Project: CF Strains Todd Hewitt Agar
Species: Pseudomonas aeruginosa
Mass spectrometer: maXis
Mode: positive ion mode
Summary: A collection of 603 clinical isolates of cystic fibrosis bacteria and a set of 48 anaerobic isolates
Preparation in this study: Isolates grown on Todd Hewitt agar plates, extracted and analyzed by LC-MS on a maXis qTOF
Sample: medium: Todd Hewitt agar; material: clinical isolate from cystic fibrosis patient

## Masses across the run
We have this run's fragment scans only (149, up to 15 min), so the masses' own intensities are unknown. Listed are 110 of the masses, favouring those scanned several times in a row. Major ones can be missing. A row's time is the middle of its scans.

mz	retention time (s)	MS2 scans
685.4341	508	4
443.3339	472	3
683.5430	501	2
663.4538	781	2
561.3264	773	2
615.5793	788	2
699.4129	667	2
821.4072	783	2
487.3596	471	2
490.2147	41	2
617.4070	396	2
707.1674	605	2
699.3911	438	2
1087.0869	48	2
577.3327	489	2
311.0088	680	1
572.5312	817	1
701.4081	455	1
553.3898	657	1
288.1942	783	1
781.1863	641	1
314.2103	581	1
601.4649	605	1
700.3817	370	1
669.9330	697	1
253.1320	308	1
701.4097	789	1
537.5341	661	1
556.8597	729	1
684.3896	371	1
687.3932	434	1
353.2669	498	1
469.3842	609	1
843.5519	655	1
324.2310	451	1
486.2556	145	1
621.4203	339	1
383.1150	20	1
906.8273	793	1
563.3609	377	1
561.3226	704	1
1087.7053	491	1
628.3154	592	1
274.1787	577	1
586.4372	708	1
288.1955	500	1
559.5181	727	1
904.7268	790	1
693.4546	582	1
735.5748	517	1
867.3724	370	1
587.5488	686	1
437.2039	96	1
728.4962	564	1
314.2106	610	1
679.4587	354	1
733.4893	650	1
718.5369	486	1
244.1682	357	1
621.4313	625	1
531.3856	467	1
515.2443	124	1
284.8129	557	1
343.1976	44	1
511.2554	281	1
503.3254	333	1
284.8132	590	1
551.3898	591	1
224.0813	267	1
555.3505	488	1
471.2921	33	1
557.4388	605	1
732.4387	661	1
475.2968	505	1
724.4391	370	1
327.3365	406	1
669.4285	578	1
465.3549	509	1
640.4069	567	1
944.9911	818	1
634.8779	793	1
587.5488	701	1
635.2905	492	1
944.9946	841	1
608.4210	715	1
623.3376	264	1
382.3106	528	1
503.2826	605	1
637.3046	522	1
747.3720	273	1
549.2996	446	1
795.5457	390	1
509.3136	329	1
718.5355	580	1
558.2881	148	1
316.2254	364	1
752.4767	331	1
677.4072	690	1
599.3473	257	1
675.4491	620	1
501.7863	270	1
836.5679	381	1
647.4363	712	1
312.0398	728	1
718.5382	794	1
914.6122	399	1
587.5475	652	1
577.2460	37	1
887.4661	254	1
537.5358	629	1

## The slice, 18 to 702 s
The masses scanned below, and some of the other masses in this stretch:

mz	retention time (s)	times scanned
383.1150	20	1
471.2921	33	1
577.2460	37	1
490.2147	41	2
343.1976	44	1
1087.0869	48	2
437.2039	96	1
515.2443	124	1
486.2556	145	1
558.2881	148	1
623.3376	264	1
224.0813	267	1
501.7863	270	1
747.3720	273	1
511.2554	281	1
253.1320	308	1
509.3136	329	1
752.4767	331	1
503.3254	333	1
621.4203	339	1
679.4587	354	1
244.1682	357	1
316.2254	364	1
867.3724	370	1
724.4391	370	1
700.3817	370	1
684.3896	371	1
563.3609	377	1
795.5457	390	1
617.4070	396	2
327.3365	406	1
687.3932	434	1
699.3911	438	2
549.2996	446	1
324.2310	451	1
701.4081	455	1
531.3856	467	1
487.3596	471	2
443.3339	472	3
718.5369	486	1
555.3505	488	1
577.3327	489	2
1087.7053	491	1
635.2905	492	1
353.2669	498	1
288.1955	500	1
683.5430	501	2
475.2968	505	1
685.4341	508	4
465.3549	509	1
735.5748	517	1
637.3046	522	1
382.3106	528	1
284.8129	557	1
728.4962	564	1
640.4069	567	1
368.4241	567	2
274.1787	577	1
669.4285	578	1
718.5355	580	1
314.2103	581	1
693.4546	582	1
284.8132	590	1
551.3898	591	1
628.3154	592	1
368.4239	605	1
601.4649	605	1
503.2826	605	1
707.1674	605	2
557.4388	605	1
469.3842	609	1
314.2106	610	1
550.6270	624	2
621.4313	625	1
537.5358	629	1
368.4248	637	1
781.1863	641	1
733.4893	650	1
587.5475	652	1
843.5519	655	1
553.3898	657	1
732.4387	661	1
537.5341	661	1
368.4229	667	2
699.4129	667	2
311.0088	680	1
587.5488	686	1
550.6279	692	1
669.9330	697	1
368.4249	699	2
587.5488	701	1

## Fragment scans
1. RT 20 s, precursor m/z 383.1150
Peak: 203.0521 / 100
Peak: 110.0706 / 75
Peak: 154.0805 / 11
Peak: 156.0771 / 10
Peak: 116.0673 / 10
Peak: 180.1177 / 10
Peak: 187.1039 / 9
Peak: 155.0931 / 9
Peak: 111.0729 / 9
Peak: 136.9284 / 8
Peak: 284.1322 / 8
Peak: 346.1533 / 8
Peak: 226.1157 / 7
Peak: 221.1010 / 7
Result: Ion formula probably C12H24NaO12+. This scan alone may not settle the call. (p = 0.83).
Peak formulas, by exact mass:
  203.0521 C6H12NaO6+
  221.1010 C9H17O6+

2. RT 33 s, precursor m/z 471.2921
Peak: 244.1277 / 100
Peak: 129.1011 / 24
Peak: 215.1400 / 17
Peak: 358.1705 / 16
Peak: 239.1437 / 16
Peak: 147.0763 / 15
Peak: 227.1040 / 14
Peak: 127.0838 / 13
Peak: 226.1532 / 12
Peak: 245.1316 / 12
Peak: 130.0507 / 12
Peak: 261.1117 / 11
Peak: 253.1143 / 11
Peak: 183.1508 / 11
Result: Ion formula probably C21H39N6O6+. (p = 0.61).
Peak formulas, by exact mass:
  129.1011 C6H13N2O+
  130.0507 C5H8NO3+
  147.0763 C5H11N2O3+
  215.1400 C10H19N2O3+
  226.1532 C11H20N3O2+
  244.1277 C10H18N3O4+
  253.1143 C7H17N4O6+
  358.1705 C14H24N5O6+

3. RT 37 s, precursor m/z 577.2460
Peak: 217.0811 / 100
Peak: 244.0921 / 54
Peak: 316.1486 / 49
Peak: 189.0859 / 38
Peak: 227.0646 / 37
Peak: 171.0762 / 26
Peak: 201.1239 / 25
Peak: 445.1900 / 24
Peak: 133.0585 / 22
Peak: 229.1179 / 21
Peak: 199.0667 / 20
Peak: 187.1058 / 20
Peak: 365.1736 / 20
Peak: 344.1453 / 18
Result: Likely formula C22H36N6O12 ([M+H]+, ion C22H37N6O12+). (p = 0.88). Class: Carboxylic acids and derivatives.
Peak formulas, by exact mass:
  171.0762 C7H11N2O3+
  189.0859 C7H13N2O4+
  201.1239 C9H17N2O3+
  227.0646 C9H11N2O5+
  244.0921 C9H14N3O5+
  316.1486 C13H22N3O6+
  365.1736 C19H21N6O2+

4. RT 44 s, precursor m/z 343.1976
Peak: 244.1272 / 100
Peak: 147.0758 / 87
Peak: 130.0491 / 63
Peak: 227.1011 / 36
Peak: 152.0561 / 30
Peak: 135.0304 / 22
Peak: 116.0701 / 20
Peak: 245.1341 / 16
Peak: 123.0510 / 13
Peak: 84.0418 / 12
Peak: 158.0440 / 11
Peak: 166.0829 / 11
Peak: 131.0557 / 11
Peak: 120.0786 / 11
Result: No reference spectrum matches. Formula: undetermined. Low-mass fragments fit 130.0491 C5H8NO3+, 116.0701 C5H10NO2+.

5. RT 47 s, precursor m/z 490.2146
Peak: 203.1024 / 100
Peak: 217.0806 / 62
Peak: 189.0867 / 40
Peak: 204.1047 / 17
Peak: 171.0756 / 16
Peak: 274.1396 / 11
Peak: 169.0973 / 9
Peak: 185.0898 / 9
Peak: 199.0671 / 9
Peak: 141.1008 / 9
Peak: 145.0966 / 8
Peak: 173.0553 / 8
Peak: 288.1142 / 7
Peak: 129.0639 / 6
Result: Ion formula probably C19H32N5O10+. (p = 0.69).
Peak formulas, by exact mass:
  145.0966 C6H13N2O2+
  169.0973 C8H13N2O2+
  171.0756 C7H11N2O3+
  173.0553 C6H9N2O4+
  189.0867 C7H13N2O4+
  203.1024 C8H15N2O4+
  217.0806 C8H13N2O5+
  274.1396 C11H20N3O5+
  288.1142 C6H18N5O8+

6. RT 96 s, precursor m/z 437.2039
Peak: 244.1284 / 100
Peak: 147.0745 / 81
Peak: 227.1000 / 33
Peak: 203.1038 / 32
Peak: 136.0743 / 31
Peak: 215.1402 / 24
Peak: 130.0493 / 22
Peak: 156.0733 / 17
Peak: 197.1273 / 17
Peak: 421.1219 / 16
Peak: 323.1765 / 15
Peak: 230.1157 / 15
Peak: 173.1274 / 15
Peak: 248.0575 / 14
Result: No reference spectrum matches. Formula: undetermined. Low-mass fragments fit 130.0493 C5H8NO3+.

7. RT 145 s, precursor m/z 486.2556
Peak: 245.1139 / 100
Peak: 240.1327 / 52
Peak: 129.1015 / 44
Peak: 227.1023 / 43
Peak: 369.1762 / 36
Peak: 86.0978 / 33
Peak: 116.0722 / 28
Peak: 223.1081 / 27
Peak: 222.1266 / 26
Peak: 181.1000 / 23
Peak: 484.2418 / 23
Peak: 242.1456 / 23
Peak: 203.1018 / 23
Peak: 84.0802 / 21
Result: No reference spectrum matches. Formula: undetermined. Low-mass fragments fit 84.0802 C5H10N+. Often a marker: 84.0802 (lysine or pipecolate immonium); isomers are possible.

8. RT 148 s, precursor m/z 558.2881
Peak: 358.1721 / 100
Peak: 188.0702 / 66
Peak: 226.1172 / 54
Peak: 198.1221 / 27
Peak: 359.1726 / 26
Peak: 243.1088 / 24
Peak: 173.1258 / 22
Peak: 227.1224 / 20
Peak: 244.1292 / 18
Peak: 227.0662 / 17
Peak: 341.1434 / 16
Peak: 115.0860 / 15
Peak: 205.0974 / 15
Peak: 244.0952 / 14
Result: Ion formula probably C23H40N7O9+. (p = 0.59).
Peak formulas, by exact mass:
  115.0860 C5H11N2O+
  188.0702 C11H10NO2+
  198.1221 C9H16N3O2+
  205.0974 C11H13N2O2+
  226.1172 C10H16N3O3+
  243.1088 C9H15N4O4+
  341.1434 C14H21N4O6+
  358.1721 C14H24N5O6+
Ranked candidates for C23H39N7O9 [M+H]+:
  CC(C)CC(NC(=O)C(N)CO)C(=O)N1CCCC1C(=O)NC(CCC(N)=O)C(=O)NC(CC(N)=O)C(=O)O: 0.08
  CC(C)C(N)C(=O)NC(C(=O)N1CCCC1C(=O)NC(CCC(N)=O)C(=O)NCC(=O)NCC(=O)O)C(C)O (in silico): 0.04
  other: 0.88

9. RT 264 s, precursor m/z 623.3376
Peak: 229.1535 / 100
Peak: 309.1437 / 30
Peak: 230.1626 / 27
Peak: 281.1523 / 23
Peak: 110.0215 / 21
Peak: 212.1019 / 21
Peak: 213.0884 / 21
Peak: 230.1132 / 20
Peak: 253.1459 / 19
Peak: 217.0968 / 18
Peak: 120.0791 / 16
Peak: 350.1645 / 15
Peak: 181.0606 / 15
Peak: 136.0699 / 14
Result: Ion formula probably C29H47N6O9+. This spectrum alone may not be enough to confirm it. (p = 0.56).
Peak formulas, by exact mass:
  120.0791 C8H10N+
  181.0606 C8H9N2O3+
  212.1019 C9H14N3O3+
  213.0884 C10H9N6+
  217.0968 C12H13N2O2+
  229.1535 C11H21N2O3+
  230.1132 C9H16N3O4+
  230.1626 C14H20N3+
  350.1645 C12H24N5O7+

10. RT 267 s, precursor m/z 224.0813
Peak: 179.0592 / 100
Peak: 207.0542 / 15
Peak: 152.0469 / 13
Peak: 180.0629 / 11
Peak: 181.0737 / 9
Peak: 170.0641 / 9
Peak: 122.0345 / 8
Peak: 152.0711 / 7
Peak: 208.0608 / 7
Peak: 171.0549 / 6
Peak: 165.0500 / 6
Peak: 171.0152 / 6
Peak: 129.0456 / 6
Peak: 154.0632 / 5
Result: [M+H]+ of C13H9N3O, probably phenazine-1-carboxamide, NC(=O)c1cccc2nc3ccccc3nc12. (p = 0.89).
Peak formulas, by exact mass:
  122.0345 C5H4N3O+
  129.0456 C8H5N2+
  171.0549 C10H7N2O+
  179.0592 C12H7N2+
  207.0542 C13H7N2O+
Ranked candidates for C13H9N3O [M+H]+:
  phenazine-1-carboxamide, NC(=O)c1cccc2nc3ccccc3nc12: 0.89
  other: 0.11

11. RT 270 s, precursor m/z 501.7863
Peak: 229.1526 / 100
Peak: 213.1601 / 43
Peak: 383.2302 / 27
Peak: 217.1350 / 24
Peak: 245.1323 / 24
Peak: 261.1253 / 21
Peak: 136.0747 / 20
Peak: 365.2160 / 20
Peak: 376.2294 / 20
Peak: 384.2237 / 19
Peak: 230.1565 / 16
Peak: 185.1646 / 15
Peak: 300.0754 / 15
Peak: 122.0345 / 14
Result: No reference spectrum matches. Formula: undetermined.

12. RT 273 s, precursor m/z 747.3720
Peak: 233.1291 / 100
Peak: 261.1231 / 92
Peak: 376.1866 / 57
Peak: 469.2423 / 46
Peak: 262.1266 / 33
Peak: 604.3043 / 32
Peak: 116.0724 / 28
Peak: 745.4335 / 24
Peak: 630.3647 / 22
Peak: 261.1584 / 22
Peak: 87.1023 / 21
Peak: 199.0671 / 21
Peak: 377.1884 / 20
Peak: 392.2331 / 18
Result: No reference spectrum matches. Formula: undetermined.

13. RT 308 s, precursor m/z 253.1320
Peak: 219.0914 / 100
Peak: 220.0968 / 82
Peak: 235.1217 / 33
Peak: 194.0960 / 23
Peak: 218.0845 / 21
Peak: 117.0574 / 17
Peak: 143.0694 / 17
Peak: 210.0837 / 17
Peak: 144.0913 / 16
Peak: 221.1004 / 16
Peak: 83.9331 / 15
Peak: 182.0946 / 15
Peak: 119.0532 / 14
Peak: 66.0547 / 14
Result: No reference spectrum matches. Formula: undetermined. Mass differences fit H2O to 235.1217.

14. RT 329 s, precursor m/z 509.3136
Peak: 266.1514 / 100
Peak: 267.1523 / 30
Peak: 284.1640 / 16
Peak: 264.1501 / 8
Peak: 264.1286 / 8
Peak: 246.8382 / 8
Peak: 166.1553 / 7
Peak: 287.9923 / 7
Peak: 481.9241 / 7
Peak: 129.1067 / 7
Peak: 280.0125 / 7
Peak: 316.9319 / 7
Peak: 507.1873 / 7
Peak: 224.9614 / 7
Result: [2M+Na]+ of C16H21NO, probably HHQ, CCCCCCCc1cc(=O)c2ccccc2[nH]1. (p = 0.82). Class: Quinolines and derivatives. Another ion of the same compound would help confirm this.
Peak formulas, by exact mass:
  166.1553 C9H21NNa+
  284.1640 C18H22NO2+

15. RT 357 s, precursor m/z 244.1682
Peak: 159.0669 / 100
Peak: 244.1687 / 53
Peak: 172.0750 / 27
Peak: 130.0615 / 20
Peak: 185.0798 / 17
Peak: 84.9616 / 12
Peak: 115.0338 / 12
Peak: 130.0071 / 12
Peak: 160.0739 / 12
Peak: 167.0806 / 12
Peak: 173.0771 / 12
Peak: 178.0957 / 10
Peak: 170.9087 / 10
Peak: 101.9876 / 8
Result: Likely formula C16H21NO ([M+H]+, ion C16H22NO+). (p = 0.86). Class: Quinolines and derivatives.
Peak formulas, by exact mass:
  160.0739 C10H10NO+
  172.0750 C11H10NO+
  244.1687 precursor

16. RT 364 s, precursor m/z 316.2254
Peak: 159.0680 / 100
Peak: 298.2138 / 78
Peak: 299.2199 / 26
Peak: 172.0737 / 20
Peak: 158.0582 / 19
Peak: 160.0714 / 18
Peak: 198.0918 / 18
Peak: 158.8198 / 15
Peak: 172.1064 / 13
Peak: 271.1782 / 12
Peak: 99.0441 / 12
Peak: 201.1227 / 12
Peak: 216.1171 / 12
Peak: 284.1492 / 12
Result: Ion formula probably C20H30NO2+. (p = 0.59).
Peak formulas, by exact mass:
  99.0441 C5H7O2+
  158.0582 C10H8NO+
  172.0737 C11H10NO+
  298.2138 C20H28NO+

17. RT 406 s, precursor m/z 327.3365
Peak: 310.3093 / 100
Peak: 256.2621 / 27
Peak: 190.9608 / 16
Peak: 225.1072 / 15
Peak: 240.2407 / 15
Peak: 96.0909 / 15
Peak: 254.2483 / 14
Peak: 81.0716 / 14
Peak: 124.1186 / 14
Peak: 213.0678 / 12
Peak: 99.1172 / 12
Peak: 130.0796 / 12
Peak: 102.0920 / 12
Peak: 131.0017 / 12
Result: Likely formula C20H42N2O ([M+H]+, ion C20H43N2O+). Much of the strong signal is not assigned to this ion.

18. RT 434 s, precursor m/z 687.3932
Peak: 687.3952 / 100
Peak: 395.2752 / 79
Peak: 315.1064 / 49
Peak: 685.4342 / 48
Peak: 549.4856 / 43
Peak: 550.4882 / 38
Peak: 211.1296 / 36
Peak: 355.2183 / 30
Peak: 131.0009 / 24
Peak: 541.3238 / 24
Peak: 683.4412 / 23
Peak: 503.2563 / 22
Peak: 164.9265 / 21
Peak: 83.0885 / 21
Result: Ion formula probably C33H60NaO13+.

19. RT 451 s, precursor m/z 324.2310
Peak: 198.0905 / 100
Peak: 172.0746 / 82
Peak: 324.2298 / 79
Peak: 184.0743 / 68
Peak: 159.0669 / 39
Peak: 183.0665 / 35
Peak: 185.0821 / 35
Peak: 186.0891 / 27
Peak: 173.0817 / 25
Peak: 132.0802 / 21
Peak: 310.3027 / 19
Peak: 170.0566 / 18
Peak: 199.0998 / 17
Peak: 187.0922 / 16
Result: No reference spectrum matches. Formula candidates: C22H30NO+, score 0.72. If right, neutral C22H29NO, [M+H]+. Under C22H30NO+: assigned product ions: 198.0905 C13H12NO+, 172.0746 C11H10NO+, 132.0802 C9H10N+.

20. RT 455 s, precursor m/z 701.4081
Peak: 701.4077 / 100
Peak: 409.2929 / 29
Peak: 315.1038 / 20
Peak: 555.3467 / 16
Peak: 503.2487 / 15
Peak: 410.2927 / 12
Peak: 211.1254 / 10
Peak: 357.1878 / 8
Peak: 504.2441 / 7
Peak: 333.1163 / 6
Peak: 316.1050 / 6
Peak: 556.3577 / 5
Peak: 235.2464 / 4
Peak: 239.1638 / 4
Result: [M+Na]+ of C34H62O13; a weak lead is CCCCCCCCCC(CC(=O)O)OC(=O)CC(CCCCCCC)OC1OC(C)C(O)C(O)C1OC1OC(C)C(O)C(O)C1O or something close to it. (p = 0.52). Class: Fatty Acyls.
Peak formulas, by exact mass:
  239.1638 C14H23O3+
  555.3467 C28H52NaO9+
  701.4077 precursor
Ranked candidates for C34H62O13 [M+Na]+:
  CCCCCCCCCC(CC(=O)O)OC(=O)CC(CCCCCCC)OC1OC(C)C(O)C(O)C1OC1OC(C)C(O)C(O)C1O: 0.38
  other: 0.62

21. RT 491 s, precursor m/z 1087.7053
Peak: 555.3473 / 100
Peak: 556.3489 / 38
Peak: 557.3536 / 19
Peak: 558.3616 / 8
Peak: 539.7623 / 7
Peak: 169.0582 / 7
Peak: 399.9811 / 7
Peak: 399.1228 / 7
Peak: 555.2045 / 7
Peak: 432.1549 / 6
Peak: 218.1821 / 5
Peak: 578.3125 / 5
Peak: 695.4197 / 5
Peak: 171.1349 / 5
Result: Ion formula probably C56H104NaO18+. Another ion of the same compound would help confirm this. Much of the strong signal is not assigned to this ion.

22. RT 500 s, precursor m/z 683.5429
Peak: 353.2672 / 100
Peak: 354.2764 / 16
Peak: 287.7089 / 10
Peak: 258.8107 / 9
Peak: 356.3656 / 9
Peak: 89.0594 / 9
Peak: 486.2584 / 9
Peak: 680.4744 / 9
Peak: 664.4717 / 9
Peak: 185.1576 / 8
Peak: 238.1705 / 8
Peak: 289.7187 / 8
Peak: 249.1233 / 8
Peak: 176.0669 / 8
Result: Composition C38H76NaO8+; not identified further. This scan alone may not settle the call. (p = 0.91)

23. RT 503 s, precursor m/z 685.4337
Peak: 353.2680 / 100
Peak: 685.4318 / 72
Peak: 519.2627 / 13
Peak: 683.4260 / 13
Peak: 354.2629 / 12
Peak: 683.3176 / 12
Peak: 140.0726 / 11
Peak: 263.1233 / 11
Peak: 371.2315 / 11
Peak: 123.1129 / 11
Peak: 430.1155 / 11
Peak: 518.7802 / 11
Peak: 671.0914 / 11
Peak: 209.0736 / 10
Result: Composition C42H63NaO4P+; not identified further. Another ion of the same compound would help confirm this.

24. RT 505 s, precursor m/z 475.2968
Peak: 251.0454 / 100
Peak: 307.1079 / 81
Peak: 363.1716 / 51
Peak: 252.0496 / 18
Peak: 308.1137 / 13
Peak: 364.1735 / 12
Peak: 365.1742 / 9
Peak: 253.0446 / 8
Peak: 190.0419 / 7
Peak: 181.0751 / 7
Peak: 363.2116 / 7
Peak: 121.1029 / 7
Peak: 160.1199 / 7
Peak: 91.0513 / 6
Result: Ion formula probably C28H44O4P+. This scan alone may not settle the call. (p = 0.80).
Peak formulas, by exact mass:
  251.0454 C12H12O4P+
  307.1079 C16H20O4P+
  363.1716 C20H28O4P+
Ranked candidates for C28H43O4P [M+H]+:
  CC(C)(C)CC(C)(C)c1ccc(OP(=O)(O)Oc2ccc(C(C)(C)CC(C)(C)C)cc2)cc1: 0.22
  bis(4-tert-butylphenyl) 2-ethylhexyl phosphate, CCCCC(CC)COP(=O)(Oc1ccc(C(C)(C)C)cc1)Oc1ccc(C(C)(C)C)cc1: 0.10
  bis(2,4-ditert-butylphenyl) hydrogen phosphate, CC(C)(C)c1ccc(OP(=O)(O)Oc2ccc(C(C)(C)C)cc2C(C)(C)C)c(C(C)(C)C)c1: 0.05
  bis(4-octylphenyl) hydrogen phosphate, CCCCCCCCc1ccc(OP(=O)(O)Oc2ccc(CCCCCCCC)cc2)cc1: 0.03
  2-hexyldecyl diphenyl phosphate, CCCCCCCCC(CCCCCC)COP(=O)(Oc1ccccc1)Oc1ccccc1: 0.03
  other: 0.57

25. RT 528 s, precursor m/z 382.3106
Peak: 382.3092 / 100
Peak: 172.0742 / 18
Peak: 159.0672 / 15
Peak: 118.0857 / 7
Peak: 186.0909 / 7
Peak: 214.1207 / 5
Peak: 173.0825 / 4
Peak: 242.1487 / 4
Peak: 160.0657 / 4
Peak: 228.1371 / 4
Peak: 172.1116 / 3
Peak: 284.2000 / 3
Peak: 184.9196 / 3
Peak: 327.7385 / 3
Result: Ion formula probably C26H40NO+.

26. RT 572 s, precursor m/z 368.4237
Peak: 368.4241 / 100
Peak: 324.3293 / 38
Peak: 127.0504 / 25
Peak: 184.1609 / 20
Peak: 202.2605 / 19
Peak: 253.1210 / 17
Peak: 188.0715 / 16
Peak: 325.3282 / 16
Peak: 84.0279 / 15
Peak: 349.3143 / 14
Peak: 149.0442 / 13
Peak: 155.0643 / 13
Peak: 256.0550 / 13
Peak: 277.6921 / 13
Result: Ion formula probably C25H54N+. This scan alone may not settle the call. Much of the strong signal is not assigned to this ion.

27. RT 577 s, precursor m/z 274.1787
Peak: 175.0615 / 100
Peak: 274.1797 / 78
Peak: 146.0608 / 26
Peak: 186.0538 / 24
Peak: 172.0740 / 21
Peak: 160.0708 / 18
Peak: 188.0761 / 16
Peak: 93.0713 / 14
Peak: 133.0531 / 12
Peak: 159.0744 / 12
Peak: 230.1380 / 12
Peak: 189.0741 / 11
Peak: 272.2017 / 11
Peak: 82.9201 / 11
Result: Ion formula probably C17H24NO2+. (p = 0.60).
Peak formulas, by exact mass:
  146.0608 C9H8NO+
  172.0740 C11H10NO+
  274.1797 precursor
Ranked candidates for C17H23NO2 [M+H]+:
  3-hydroxy-2-octyl-1H-quinolin-4-one, CCCCCCCCc1nc2ccccc2c(O)c1O (in silico): 0.08
  2-n-octyl-4-hydroxyquinoline N-oxide, CCCCCCCCc1cc(O)c2ccccc2[n+]1[O-]: 0.05
  1-hydroxy-2-octylquinolin-4-one, CCCCCCCCc1cc(=O)c2ccccc2n1O: 0.03
  other: 0.84

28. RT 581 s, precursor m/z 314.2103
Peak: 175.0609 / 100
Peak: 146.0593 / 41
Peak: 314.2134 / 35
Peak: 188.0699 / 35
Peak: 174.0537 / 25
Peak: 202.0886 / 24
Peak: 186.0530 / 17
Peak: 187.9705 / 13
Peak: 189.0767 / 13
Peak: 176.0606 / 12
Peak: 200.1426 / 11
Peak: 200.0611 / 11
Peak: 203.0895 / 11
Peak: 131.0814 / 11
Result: Likely formula C20H27NO2 ([M+H]+, ion C20H28NO2+). (p = 0.82). Class: Quinolines and derivatives.
Peak formulas, by exact mass:
  146.0593 C9H8NO+
  174.0537 C10H8NO2+
  186.0530 C11H8NO2+
  188.0699 C11H10NO2+
  200.1426 C14H18N+
  314.2134 precursor
Ranked candidates for C20H27NO2 [M+H]+:
  1-hydroxy-2-[(Z)-undec-4-enyl]quinolin-4-one, CCCCCCC=CCCCc1cc(=O)c2ccccc2n1O: 0.14
  2-((Z)-undec-4'-enyl)-4-hydroxyquinoline N-oxide, CCCCCCC=CCCCc1cc(O)c2ccccc2[n+]1[O-]: 0.03
  other: 0.83

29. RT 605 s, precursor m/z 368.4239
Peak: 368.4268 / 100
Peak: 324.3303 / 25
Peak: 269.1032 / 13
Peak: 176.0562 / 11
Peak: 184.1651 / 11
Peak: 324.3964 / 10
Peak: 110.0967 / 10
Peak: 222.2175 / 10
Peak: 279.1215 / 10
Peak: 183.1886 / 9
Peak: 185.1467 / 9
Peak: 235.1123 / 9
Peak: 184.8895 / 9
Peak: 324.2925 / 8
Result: Ion formula probably C25H54N+. This scan alone may not settle the call.

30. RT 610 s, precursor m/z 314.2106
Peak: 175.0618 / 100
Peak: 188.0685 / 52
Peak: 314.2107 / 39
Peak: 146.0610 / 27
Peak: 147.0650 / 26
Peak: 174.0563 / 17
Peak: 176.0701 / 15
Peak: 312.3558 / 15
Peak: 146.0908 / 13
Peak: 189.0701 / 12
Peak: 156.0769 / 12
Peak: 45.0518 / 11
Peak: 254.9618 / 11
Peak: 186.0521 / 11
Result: Likely formula C20H27NO2 ([M+H]+, ion C20H28NO2+).

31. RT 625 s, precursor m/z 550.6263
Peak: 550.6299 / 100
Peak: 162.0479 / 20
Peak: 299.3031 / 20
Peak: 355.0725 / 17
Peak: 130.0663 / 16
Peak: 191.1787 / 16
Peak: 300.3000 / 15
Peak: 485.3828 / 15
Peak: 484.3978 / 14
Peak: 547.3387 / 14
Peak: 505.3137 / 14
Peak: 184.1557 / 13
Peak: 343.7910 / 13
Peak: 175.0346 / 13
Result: Ion formula probably C38H80N+. This scan alone may not settle the call. Much of the strong signal is not assigned to this ion.

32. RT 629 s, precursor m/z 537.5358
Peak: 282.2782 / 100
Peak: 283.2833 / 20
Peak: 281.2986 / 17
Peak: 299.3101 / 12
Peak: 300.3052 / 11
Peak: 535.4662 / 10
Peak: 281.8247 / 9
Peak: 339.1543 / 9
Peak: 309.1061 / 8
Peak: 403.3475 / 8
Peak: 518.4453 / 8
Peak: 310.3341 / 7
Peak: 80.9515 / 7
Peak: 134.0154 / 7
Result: Ion formula probably C34H69N2O2+. (p = 0.59).
Peak formulas, by exact mass:
  282.2782 C18H36NO+
Ranked candidates for C34H68N2O2 [M+H]+:
  N-[2-(hexadecanoylamino)ethyl]hexadecanamide, CCCCCCCCCCCCCCCC(=O)NCCNC(=O)CCCCCCCCCCCCCCC: 0.38
  other: 0.62

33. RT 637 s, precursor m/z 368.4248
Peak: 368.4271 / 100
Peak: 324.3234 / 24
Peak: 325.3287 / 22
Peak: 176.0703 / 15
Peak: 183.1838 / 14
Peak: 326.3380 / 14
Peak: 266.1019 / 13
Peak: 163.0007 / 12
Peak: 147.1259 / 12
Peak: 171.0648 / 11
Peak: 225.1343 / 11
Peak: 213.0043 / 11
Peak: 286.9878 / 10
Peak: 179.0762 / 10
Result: Ion formula probably C25H54N+. This scan alone may not settle the call. Much of the strong signal is not assigned to this ion.

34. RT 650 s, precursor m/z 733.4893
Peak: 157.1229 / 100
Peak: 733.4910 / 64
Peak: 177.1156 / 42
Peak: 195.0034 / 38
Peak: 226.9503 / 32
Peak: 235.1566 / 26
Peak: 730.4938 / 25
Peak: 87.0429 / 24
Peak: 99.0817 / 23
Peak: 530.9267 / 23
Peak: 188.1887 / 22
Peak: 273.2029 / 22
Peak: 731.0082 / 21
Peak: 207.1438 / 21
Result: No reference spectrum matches. Formula: undetermined. Low-mass fragments fit 157.1229 C9H17O2+, 87.0429 C4H7O2+.

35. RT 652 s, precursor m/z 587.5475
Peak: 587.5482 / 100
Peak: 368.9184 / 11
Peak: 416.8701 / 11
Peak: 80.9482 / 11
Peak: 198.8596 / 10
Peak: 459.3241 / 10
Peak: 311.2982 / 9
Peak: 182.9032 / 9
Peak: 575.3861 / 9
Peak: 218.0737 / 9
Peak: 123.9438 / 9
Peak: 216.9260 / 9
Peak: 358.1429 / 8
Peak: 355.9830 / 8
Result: Ion formula probably C36H72N2NaO2+. Another ion of the same compound would help confirm this.

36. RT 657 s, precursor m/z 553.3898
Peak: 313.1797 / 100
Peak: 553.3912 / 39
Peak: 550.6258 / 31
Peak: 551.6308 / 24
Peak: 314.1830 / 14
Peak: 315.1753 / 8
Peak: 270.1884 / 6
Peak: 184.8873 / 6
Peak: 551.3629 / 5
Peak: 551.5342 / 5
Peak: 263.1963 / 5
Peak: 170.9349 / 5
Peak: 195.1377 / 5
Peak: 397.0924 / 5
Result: [M+Na]+ of C33H54O5; a weak lead is vitamin e succinate, Cc1c(C)c2c(c(C)c1OC(=O)CCC(=O)O)CCC(C)(CCCC(C)CCCC(C)CCCC(C)C)O2 or something close to it. This scan alone may not settle the call. (p = 0.55).
Peak formulas, by exact mass:
  195.1377 C12H19O2+
  263.1963 C15H28NaO2+
  313.1797 C20H25O3+

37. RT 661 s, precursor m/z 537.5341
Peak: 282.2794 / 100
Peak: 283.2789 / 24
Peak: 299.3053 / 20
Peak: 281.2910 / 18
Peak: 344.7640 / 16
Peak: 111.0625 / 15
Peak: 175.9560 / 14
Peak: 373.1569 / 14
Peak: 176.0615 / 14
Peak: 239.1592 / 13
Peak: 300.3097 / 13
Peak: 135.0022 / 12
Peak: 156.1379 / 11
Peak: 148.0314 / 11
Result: Ion formula probably C34H69N2O2+. Much of the strong signal is not assigned to this ion.

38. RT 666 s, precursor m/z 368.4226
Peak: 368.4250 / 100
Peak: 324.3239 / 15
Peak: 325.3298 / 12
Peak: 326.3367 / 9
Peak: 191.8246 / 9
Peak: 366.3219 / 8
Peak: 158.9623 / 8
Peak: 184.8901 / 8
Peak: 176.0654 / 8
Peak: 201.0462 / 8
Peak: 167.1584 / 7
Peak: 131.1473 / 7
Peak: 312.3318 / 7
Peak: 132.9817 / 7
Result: Ion formula probably C25H54N+. This scan alone may not settle the call.

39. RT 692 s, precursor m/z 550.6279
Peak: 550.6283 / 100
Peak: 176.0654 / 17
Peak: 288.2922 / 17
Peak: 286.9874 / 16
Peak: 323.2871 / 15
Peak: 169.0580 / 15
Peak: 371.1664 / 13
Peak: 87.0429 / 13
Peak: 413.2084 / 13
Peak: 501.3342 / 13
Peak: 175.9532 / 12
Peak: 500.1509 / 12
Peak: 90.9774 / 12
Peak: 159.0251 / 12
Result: Ion formula probably C38H80N+. Much of the strong signal is not assigned to this ion.

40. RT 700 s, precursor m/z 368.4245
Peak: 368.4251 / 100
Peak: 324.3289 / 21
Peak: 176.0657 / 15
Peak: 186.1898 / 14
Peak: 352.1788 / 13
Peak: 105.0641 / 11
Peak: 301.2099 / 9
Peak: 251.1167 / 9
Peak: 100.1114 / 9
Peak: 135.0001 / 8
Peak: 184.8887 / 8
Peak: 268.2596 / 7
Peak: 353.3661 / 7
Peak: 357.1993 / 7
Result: Ion formula probably C25H54N+. This scan alone may not settle the call.

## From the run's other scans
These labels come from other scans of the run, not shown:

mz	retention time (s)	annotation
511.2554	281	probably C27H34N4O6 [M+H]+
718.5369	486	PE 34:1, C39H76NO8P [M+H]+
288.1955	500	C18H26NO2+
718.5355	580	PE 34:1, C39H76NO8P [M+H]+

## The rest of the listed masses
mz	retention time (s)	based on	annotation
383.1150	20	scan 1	tentatively C12H24NaO12+
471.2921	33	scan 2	tentatively C21H39N6O6+
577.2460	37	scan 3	probably C22H36N6O12 [M+H]+
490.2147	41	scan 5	tentatively C19H32N5O10+
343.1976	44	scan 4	unknown
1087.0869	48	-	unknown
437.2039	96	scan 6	unknown
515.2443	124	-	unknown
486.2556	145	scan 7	unknown
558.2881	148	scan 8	tentatively C23H40N7O9+
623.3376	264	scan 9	tentatively C29H47N6O9+
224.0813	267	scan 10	likely phenazine-1-carboxamide, C13H9N3O [M+H]+
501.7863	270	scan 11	unknown
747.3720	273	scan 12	unknown
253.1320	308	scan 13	unknown
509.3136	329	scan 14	likely HHQ, C16H21NO [2M+Na]+
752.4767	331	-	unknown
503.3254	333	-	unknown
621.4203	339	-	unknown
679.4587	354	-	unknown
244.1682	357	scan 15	probably C16H21NO [M+H]+
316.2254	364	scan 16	tentatively C20H30NO2+
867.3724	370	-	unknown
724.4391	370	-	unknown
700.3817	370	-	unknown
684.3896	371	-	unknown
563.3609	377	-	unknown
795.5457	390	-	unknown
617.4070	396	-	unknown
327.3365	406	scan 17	probably C20H42N2O [M+H]+ (the spectrum may be mixed)
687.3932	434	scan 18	tentatively C33H60NaO13+
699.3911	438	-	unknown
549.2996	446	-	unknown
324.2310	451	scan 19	unknown
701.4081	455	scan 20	tentatively CCCCCCCCCC(CC(=O)O)OC(=O)CC(CCCCCCC)OC1OC(C)C(O)C(O)C1OC1OC(C)C(O)C(O)C1O or an isomer, C34H62O13 [M+Na]+
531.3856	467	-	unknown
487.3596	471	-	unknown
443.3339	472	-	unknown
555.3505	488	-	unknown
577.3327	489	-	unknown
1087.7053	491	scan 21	tentatively C56H104NaO18+ (the spectrum may be mixed)
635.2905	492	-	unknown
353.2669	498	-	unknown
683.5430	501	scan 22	probably C38H76NaO8+
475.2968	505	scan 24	tentatively C28H44O4P+
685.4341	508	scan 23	probably C42H63NaO4P+
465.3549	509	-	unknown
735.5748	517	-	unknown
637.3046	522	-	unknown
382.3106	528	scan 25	tentatively C26H40NO+
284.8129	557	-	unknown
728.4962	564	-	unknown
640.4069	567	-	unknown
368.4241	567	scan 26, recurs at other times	tentatively C25H54N+ (the spectrum may be mixed) (perhaps background, or a peak's tail)
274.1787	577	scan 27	tentatively C17H24NO2+
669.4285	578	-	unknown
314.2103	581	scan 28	probably C20H27NO2 [M+H]+
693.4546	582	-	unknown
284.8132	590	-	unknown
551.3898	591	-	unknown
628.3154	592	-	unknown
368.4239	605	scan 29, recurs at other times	tentatively C25H54N+ (perhaps background, or a peak's tail)
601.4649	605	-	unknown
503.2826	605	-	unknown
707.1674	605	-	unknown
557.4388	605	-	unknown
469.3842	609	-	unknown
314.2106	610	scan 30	probably C20H27NO2 [M+H]+
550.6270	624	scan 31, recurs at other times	tentatively C38H80N+ (the spectrum may be mixed) (perhaps background, or a peak's tail)
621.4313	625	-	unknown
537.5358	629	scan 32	tentatively C34H69N2O2+
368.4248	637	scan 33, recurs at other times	tentatively C25H54N+ (the spectrum may be mixed) (perhaps background, or a peak's tail)
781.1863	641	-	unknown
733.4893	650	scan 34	unknown
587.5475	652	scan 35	tentatively C36H72N2NaO2+
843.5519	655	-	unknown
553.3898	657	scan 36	tentatively vitamin e succinate or an isomer, C33H54O5 [M+Na]+
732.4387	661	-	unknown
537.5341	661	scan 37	tentatively C34H69N2O2+ (the spectrum may be mixed)
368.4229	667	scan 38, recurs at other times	tentatively C25H54N+ (perhaps background, or a peak's tail)
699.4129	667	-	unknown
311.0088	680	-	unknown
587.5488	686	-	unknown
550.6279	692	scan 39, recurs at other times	tentatively C38H80N+ (the spectrum may be mixed) (perhaps background, or a peak's tail)
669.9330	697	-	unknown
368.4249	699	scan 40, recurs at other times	tentatively C25H54N+ (perhaps background, or a peak's tail)
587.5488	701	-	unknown